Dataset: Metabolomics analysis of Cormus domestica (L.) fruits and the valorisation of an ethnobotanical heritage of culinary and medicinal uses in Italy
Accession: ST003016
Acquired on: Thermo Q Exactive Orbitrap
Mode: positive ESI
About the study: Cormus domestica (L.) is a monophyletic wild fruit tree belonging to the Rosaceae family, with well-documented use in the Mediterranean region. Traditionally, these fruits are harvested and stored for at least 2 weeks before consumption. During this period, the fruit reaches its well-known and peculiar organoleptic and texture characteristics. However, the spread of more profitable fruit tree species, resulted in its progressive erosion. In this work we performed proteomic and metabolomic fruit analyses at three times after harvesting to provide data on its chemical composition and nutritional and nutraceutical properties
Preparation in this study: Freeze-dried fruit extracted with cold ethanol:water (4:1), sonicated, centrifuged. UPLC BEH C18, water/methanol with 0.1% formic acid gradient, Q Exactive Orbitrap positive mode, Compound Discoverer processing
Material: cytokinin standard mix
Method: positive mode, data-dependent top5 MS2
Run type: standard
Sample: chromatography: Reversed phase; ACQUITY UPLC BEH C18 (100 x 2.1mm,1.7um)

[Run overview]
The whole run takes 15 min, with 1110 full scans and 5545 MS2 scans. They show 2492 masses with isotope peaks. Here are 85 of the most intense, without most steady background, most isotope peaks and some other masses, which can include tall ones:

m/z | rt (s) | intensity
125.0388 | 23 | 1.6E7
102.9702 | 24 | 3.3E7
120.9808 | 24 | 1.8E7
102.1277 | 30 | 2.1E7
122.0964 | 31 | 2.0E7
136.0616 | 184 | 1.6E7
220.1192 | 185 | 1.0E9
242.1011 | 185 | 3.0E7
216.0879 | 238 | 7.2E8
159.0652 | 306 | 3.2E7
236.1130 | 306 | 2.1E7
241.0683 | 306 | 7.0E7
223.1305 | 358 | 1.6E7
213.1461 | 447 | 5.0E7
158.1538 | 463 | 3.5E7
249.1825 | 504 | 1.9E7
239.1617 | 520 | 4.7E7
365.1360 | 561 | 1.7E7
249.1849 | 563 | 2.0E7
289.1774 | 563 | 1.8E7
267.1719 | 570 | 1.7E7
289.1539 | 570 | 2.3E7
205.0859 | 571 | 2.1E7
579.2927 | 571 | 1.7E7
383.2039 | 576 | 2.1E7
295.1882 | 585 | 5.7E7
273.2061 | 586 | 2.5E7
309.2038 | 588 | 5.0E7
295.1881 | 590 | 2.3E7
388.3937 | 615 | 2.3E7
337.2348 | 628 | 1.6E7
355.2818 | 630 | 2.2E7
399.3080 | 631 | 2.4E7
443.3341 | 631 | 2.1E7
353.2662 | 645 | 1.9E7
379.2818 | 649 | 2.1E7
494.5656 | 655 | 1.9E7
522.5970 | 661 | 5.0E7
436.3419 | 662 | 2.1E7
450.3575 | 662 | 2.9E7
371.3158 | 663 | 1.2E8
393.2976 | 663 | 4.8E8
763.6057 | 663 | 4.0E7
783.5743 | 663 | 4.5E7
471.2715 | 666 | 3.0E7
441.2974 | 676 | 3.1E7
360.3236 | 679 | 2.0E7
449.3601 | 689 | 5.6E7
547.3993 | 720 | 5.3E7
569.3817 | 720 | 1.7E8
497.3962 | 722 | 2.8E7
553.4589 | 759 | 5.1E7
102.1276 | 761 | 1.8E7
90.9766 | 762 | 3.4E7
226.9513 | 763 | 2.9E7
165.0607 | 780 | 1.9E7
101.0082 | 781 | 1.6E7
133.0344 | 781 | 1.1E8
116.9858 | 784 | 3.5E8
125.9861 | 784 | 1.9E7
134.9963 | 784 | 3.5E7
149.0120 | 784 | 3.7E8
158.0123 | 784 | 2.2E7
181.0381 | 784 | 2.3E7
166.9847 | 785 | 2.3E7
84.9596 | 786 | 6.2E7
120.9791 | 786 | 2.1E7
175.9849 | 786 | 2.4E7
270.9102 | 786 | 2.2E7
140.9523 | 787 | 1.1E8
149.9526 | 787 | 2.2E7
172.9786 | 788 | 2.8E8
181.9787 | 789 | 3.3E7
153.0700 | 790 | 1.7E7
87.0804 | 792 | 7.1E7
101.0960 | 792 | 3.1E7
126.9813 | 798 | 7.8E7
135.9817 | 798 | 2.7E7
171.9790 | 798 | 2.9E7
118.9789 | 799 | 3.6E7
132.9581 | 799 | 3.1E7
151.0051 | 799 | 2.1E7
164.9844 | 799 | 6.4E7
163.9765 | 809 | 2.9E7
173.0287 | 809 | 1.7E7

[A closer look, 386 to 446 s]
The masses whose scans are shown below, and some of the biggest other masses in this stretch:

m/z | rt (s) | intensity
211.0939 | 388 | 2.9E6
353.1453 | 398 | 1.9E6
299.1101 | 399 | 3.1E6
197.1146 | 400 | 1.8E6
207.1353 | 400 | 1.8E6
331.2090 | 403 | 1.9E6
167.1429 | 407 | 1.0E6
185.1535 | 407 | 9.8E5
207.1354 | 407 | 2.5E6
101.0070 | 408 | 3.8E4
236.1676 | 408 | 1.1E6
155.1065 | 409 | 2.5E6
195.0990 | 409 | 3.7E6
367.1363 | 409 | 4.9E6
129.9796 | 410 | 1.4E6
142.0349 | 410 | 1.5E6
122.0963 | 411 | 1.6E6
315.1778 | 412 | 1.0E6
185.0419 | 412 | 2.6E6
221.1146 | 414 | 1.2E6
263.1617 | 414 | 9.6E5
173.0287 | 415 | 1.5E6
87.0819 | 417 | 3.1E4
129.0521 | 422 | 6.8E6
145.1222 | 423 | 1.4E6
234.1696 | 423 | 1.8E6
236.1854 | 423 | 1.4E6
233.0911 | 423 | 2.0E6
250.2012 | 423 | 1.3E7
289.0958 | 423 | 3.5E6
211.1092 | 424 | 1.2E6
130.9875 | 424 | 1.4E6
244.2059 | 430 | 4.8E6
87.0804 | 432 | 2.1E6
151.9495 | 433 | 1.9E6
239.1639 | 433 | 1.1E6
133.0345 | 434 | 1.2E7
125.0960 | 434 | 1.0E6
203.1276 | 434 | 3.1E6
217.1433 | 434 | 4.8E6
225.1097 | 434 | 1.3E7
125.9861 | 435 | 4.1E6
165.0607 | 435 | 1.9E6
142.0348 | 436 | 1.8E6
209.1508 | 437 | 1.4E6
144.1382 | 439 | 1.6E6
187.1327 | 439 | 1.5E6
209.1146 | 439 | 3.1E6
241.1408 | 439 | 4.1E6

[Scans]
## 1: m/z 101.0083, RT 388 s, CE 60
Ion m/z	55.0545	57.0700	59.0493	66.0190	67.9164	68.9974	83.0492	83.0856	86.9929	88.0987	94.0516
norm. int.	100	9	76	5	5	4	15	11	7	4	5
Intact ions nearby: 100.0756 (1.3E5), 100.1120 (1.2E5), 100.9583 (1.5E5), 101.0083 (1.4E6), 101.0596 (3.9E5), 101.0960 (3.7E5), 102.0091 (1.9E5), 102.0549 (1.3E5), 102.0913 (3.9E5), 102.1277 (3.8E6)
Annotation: No confident match or formula.

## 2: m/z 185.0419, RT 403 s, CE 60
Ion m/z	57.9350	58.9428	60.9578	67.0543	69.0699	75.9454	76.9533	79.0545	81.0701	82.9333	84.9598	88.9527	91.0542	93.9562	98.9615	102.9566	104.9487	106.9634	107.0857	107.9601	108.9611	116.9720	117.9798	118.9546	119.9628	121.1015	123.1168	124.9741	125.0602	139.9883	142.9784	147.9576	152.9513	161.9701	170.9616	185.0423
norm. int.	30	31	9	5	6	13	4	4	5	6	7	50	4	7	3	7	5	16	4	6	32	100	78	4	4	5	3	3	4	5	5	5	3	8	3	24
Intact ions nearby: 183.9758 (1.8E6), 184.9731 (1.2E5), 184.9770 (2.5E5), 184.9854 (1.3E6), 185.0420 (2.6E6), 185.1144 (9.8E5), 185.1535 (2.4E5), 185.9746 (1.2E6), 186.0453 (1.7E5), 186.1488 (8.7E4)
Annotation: Likely inorganic or metal-containing ion. The spectrum may be mixed.

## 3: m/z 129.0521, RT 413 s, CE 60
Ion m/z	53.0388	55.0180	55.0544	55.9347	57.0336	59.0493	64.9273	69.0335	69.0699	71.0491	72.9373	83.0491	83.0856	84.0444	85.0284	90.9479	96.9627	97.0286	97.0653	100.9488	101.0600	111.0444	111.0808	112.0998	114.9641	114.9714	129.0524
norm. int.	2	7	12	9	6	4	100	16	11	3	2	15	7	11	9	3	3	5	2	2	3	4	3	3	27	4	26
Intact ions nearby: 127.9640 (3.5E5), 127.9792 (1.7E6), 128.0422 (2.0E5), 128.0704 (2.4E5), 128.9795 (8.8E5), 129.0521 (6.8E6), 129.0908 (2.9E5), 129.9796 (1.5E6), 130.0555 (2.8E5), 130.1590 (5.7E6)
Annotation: Ion C4H10NaO3+, likely [M+Na]+ of C4H10O3; structure open. Some main peaks are unassigned, so the spectrum may be mixed.

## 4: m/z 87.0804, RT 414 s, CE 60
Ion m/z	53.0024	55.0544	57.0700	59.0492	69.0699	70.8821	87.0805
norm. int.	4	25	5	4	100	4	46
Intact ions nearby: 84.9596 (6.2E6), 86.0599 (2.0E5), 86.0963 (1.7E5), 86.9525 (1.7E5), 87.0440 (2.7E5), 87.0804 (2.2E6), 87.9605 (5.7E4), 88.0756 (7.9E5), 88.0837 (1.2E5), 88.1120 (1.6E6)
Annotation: Ion C5H11O+, likely [M+H]+ of C5H10O; structure open.
Chance of each structure for C5H10O [M+H]+:
Cyclopentanol, OC1CCCC1 (0.25)
2-Methyltetrahydrofuran, CC1CCCO1 (0.05)
Isoprenol, C=C(C)CCO (0.04)
Tetrahydropyran, C1CCOCC1 (0.03)
not listed (0.63)
Peaks:
87.0805 = precursor
69.0699 = C5H9+ (H2O lost)
57.0700 = C4H9+ (CH2O lost)
55.0544 = C4H7+ (CH4O lost)

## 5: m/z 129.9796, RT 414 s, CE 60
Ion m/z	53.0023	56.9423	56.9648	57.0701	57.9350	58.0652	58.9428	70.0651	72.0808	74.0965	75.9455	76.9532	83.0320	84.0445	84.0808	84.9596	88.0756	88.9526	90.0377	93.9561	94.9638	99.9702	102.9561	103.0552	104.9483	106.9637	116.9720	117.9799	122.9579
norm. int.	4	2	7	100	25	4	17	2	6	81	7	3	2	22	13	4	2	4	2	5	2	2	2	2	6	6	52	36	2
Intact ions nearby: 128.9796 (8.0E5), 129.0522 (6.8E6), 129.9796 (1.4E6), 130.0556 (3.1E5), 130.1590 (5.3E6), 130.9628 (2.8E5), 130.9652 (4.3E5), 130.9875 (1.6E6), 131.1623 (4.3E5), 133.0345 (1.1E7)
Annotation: Unassigned. The spectrum may be mixed.

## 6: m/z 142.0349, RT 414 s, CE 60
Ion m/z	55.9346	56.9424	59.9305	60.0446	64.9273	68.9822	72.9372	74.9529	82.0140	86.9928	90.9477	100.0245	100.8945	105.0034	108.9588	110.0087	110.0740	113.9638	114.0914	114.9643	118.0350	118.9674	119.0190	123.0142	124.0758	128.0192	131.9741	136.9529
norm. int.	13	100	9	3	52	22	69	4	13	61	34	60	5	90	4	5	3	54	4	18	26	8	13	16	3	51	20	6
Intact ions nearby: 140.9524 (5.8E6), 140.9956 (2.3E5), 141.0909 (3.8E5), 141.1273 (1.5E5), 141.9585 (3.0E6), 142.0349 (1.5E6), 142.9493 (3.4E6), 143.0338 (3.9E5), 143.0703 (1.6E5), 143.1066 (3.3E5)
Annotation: Neutral losses: C2H2O to 100.0245. The spectrum may be mixed.

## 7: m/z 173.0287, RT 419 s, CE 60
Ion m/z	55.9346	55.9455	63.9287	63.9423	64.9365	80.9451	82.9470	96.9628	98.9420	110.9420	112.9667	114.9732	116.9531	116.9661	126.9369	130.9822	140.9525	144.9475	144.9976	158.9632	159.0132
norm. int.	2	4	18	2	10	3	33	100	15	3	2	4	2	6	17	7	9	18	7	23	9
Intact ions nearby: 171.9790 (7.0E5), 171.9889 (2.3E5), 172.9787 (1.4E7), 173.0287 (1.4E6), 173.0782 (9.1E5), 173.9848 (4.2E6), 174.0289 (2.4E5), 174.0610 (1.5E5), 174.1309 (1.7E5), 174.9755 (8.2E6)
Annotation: Likely inorganic or metal-containing ion. The spectrum may be mixed.

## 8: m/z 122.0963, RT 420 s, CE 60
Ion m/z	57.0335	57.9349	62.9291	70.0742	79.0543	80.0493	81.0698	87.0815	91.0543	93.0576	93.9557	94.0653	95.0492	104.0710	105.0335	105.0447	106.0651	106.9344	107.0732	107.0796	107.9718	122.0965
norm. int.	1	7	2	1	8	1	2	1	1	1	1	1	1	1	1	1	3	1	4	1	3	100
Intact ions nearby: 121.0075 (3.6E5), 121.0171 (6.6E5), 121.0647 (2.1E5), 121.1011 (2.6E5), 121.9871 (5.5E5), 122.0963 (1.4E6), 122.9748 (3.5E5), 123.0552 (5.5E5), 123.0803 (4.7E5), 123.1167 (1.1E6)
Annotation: Ion C8H12N+, likely [M+H]+ of C8H11N; structure open. Class: Pyridines and derivatives.
Chance of each structure for C8H11N [M+H]+:
2,4,6-Trimethylpyridine, Cc1cc(C)nc(C)c1 (0.43)
2,3,6-trimethylpyridine, Cc1ccc(C)c(C)n1 (0.04)
not listed (0.53)
Peaks:
122.0965 = precursor
107.0732 = C7H9N+•
106.0651 = C7H8N+ (CH4 lost)
94.0653 = C6H8N+ (C2H4 lost)
93.0576 = C6H7N+•
91.0543 = C7H7+ (CH5N lost)
81.0698 = C6H9+ (C2H3N lost)
80.0493 = C5H6N+ (C3H6 lost)
79.0543 = C6H7+ (C2H5N lost)

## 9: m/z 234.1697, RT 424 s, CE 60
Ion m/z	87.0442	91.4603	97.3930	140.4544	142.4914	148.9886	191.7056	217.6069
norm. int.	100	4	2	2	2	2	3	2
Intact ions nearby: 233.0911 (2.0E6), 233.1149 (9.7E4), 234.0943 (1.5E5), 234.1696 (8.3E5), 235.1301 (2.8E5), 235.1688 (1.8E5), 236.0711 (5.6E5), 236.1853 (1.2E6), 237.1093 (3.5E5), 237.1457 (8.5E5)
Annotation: Ion formula C11H24NO4+; adduct and structure open. Another ion of the same compound would help confirm this.
Peaks:
87.0442 = C4H7O2+ (C7H17NO2 lost)

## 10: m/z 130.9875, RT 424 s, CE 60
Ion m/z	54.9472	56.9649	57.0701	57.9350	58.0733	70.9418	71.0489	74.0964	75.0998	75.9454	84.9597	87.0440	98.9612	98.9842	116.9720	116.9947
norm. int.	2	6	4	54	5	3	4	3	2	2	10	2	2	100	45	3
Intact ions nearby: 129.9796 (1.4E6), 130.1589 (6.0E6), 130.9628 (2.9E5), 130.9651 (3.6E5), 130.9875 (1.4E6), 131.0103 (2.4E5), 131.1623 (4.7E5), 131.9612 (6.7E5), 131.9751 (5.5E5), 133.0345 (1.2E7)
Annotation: Likely inorganic or metal-containing ion. The spectrum may be mixed.

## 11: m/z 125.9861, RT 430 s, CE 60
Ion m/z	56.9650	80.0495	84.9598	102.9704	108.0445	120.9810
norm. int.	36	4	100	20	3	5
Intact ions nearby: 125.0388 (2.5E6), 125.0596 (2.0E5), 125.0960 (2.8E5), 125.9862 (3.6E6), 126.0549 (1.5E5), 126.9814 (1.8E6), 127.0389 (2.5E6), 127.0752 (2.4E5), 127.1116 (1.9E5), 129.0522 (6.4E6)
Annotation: Reads as calcium adduct ion (CaC3H4NO2+).

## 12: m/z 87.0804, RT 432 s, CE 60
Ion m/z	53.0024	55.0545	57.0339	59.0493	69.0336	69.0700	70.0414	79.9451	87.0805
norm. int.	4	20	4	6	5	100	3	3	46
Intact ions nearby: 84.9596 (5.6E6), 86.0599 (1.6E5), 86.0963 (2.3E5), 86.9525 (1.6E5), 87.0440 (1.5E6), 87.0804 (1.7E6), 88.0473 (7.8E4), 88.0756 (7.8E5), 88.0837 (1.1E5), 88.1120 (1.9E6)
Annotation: Ion C5H11O+, likely [M+H]+ of C5H10O; structure open. Class: Organooxygen compounds.
Chance of each structure for C5H10O [M+H]+:
Pentanal, CCCCC=O (0.37)
Isovaleraldehyde, CC(C)CC=O (0.07)
2-methylbutanal, CCC(C)C=O (0.06)
2-methyl-3-buten-2-ol, C=CC(C)(C)O (0.05)
not listed (0.45)
Peaks:
87.0805 = precursor
69.0700 = C5H9+ (H2O lost)
59.0493 = C3H7O+ (C2H4 lost)
55.0545 = C4H7+ (CH4O lost)

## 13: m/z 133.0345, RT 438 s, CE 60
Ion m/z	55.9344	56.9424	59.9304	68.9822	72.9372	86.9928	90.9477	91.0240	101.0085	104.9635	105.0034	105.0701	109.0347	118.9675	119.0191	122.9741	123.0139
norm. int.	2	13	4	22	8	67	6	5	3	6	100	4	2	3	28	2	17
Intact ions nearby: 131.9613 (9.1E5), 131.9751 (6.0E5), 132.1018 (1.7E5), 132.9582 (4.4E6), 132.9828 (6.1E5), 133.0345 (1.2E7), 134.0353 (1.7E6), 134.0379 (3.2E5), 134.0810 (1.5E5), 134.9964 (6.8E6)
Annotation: Reads as magnesium adduct ion (MgC3H9O4+).

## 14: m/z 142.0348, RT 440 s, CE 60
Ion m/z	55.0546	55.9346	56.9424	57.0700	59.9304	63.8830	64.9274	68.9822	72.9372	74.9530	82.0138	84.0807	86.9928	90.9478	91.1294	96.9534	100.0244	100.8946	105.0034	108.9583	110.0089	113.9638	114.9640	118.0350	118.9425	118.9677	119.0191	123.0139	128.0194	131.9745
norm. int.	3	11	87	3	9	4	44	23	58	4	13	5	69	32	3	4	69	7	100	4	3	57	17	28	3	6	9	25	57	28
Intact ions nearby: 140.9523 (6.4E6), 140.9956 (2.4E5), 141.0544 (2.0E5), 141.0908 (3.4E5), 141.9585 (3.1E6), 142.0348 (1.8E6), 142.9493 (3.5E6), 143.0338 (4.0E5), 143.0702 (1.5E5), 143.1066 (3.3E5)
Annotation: Neutral losses: C2H2O to 100.0244. The spectrum may be mixed.

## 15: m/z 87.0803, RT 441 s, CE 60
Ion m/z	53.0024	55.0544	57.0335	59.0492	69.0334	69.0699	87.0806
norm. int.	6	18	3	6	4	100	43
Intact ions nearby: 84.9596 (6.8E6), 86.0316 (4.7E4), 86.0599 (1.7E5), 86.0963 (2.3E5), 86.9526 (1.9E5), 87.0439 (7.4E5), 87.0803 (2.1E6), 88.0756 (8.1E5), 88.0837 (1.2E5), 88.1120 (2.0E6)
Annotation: Ion C5H11O+, likely [M+H]+ of C5H10O; structure open. Class: Organooxygen compounds.
Chance of each structure for C5H10O [M+H]+:
Pentanal, CCCCC=O (0.37)
Isovaleraldehyde, CC(C)CC=O (0.07)
2-methylbutanal, CCC(C)C=O (0.06)
2-methyl-3-buten-2-ol, C=CC(C)(C)O (0.05)
not listed (0.45)
Peaks:
87.0806 = precursor
69.0699 = C5H9+ (H2O lost)
59.0492 = C3H7O+ (C2H4 lost)
55.0544 = C4H7+ (CH4O lost)

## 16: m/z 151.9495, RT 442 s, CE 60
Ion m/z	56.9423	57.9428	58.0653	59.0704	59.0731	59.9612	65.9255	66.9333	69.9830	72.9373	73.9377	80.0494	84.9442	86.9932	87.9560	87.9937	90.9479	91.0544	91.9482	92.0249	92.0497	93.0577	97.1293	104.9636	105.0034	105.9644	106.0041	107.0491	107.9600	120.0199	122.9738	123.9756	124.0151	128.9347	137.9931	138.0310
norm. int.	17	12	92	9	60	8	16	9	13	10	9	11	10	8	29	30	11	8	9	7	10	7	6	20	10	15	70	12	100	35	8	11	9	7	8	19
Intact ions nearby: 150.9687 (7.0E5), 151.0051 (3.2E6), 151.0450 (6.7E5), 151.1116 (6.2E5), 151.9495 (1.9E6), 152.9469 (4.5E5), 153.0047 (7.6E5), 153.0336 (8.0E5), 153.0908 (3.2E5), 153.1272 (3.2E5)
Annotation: Neutral losses: CO2 to 107.9600.

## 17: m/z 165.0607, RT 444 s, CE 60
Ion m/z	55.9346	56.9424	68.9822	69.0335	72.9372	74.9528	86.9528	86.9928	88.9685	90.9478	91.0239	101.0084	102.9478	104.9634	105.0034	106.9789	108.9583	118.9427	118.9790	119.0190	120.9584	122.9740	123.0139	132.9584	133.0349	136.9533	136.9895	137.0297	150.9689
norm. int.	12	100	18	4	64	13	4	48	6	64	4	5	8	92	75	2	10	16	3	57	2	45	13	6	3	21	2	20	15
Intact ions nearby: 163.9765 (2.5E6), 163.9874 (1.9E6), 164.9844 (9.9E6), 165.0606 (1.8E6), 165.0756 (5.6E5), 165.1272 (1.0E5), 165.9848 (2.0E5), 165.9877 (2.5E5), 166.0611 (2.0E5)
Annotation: Reads as magnesium adduct ion (MgC4H13O5+). This scan alone may not settle the call. The spectrum may be mixed.

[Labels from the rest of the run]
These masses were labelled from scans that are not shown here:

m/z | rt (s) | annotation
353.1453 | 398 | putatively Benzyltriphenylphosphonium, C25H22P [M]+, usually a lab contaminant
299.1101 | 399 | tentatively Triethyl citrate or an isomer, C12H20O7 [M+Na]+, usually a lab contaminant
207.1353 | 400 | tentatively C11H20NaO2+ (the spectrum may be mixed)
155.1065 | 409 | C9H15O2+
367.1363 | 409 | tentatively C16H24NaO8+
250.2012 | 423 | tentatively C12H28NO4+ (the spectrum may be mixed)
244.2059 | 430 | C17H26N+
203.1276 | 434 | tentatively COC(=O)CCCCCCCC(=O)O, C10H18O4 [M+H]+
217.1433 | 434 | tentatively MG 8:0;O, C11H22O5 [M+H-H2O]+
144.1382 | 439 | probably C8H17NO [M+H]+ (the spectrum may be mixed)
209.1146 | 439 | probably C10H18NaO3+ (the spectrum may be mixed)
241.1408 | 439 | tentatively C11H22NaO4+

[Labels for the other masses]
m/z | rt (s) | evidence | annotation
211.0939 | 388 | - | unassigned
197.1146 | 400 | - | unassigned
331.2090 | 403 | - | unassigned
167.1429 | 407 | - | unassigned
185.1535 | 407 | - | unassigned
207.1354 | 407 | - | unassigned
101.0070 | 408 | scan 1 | unassigned
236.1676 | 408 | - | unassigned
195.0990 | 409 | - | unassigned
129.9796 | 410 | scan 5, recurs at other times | unassigned (perhaps background, or a peak's tail)
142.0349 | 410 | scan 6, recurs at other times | unassigned (perhaps background, or a peak's tail)
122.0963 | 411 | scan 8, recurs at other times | probably C8H11N [M+H]+ (perhaps background, or a peak's tail)
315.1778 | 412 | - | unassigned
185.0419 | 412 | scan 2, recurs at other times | probably an inorganic or metal-containing ion (perhaps background, or a peak's tail)
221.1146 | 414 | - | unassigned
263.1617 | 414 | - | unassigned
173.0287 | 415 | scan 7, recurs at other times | probably an inorganic or metal-containing ion (perhaps background, or a peak's tail)
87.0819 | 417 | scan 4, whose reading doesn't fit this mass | unassigned
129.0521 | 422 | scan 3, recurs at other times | probably C4H10O3 [M+Na]+ (the spectrum may be mixed) (perhaps background, or a peak's tail)
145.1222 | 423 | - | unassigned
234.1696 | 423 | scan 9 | probably C11H24NO4+
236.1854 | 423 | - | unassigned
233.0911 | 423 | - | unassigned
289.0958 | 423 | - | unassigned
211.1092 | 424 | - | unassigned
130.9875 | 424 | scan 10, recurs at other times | probably an inorganic or metal-containing ion (perhaps background, or a peak's tail)
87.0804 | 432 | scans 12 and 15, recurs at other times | probably C5H10O [M+H]+ (perhaps background, or a peak's tail)
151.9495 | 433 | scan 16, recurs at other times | unassigned (perhaps background, or a peak's tail)
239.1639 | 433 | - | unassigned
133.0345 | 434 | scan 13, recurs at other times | probably a magnesium adduct ion (perhaps background, or a peak's tail)
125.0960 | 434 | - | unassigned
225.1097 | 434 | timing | probably [M+Na]+ of the molecule that gives 203.1276 (tentatively COC(=O)CCCCCCCC(=O)O)
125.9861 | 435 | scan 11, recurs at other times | probably a calcium adduct ion (perhaps background, or a peak's tail)
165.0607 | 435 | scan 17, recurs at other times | probably a magnesium adduct ion (perhaps background, or a peak's tail)
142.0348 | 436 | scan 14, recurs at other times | unassigned (perhaps background, or a peak's tail)
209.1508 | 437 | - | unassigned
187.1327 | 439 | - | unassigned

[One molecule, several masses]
- At 434 s, 2 masses probably come from one molecule, tentatively COC(=O)CCCCCCCC(=O)O (C10H18O4): 203.1276 [M+H]+ and 225.1097 [M+Na]+.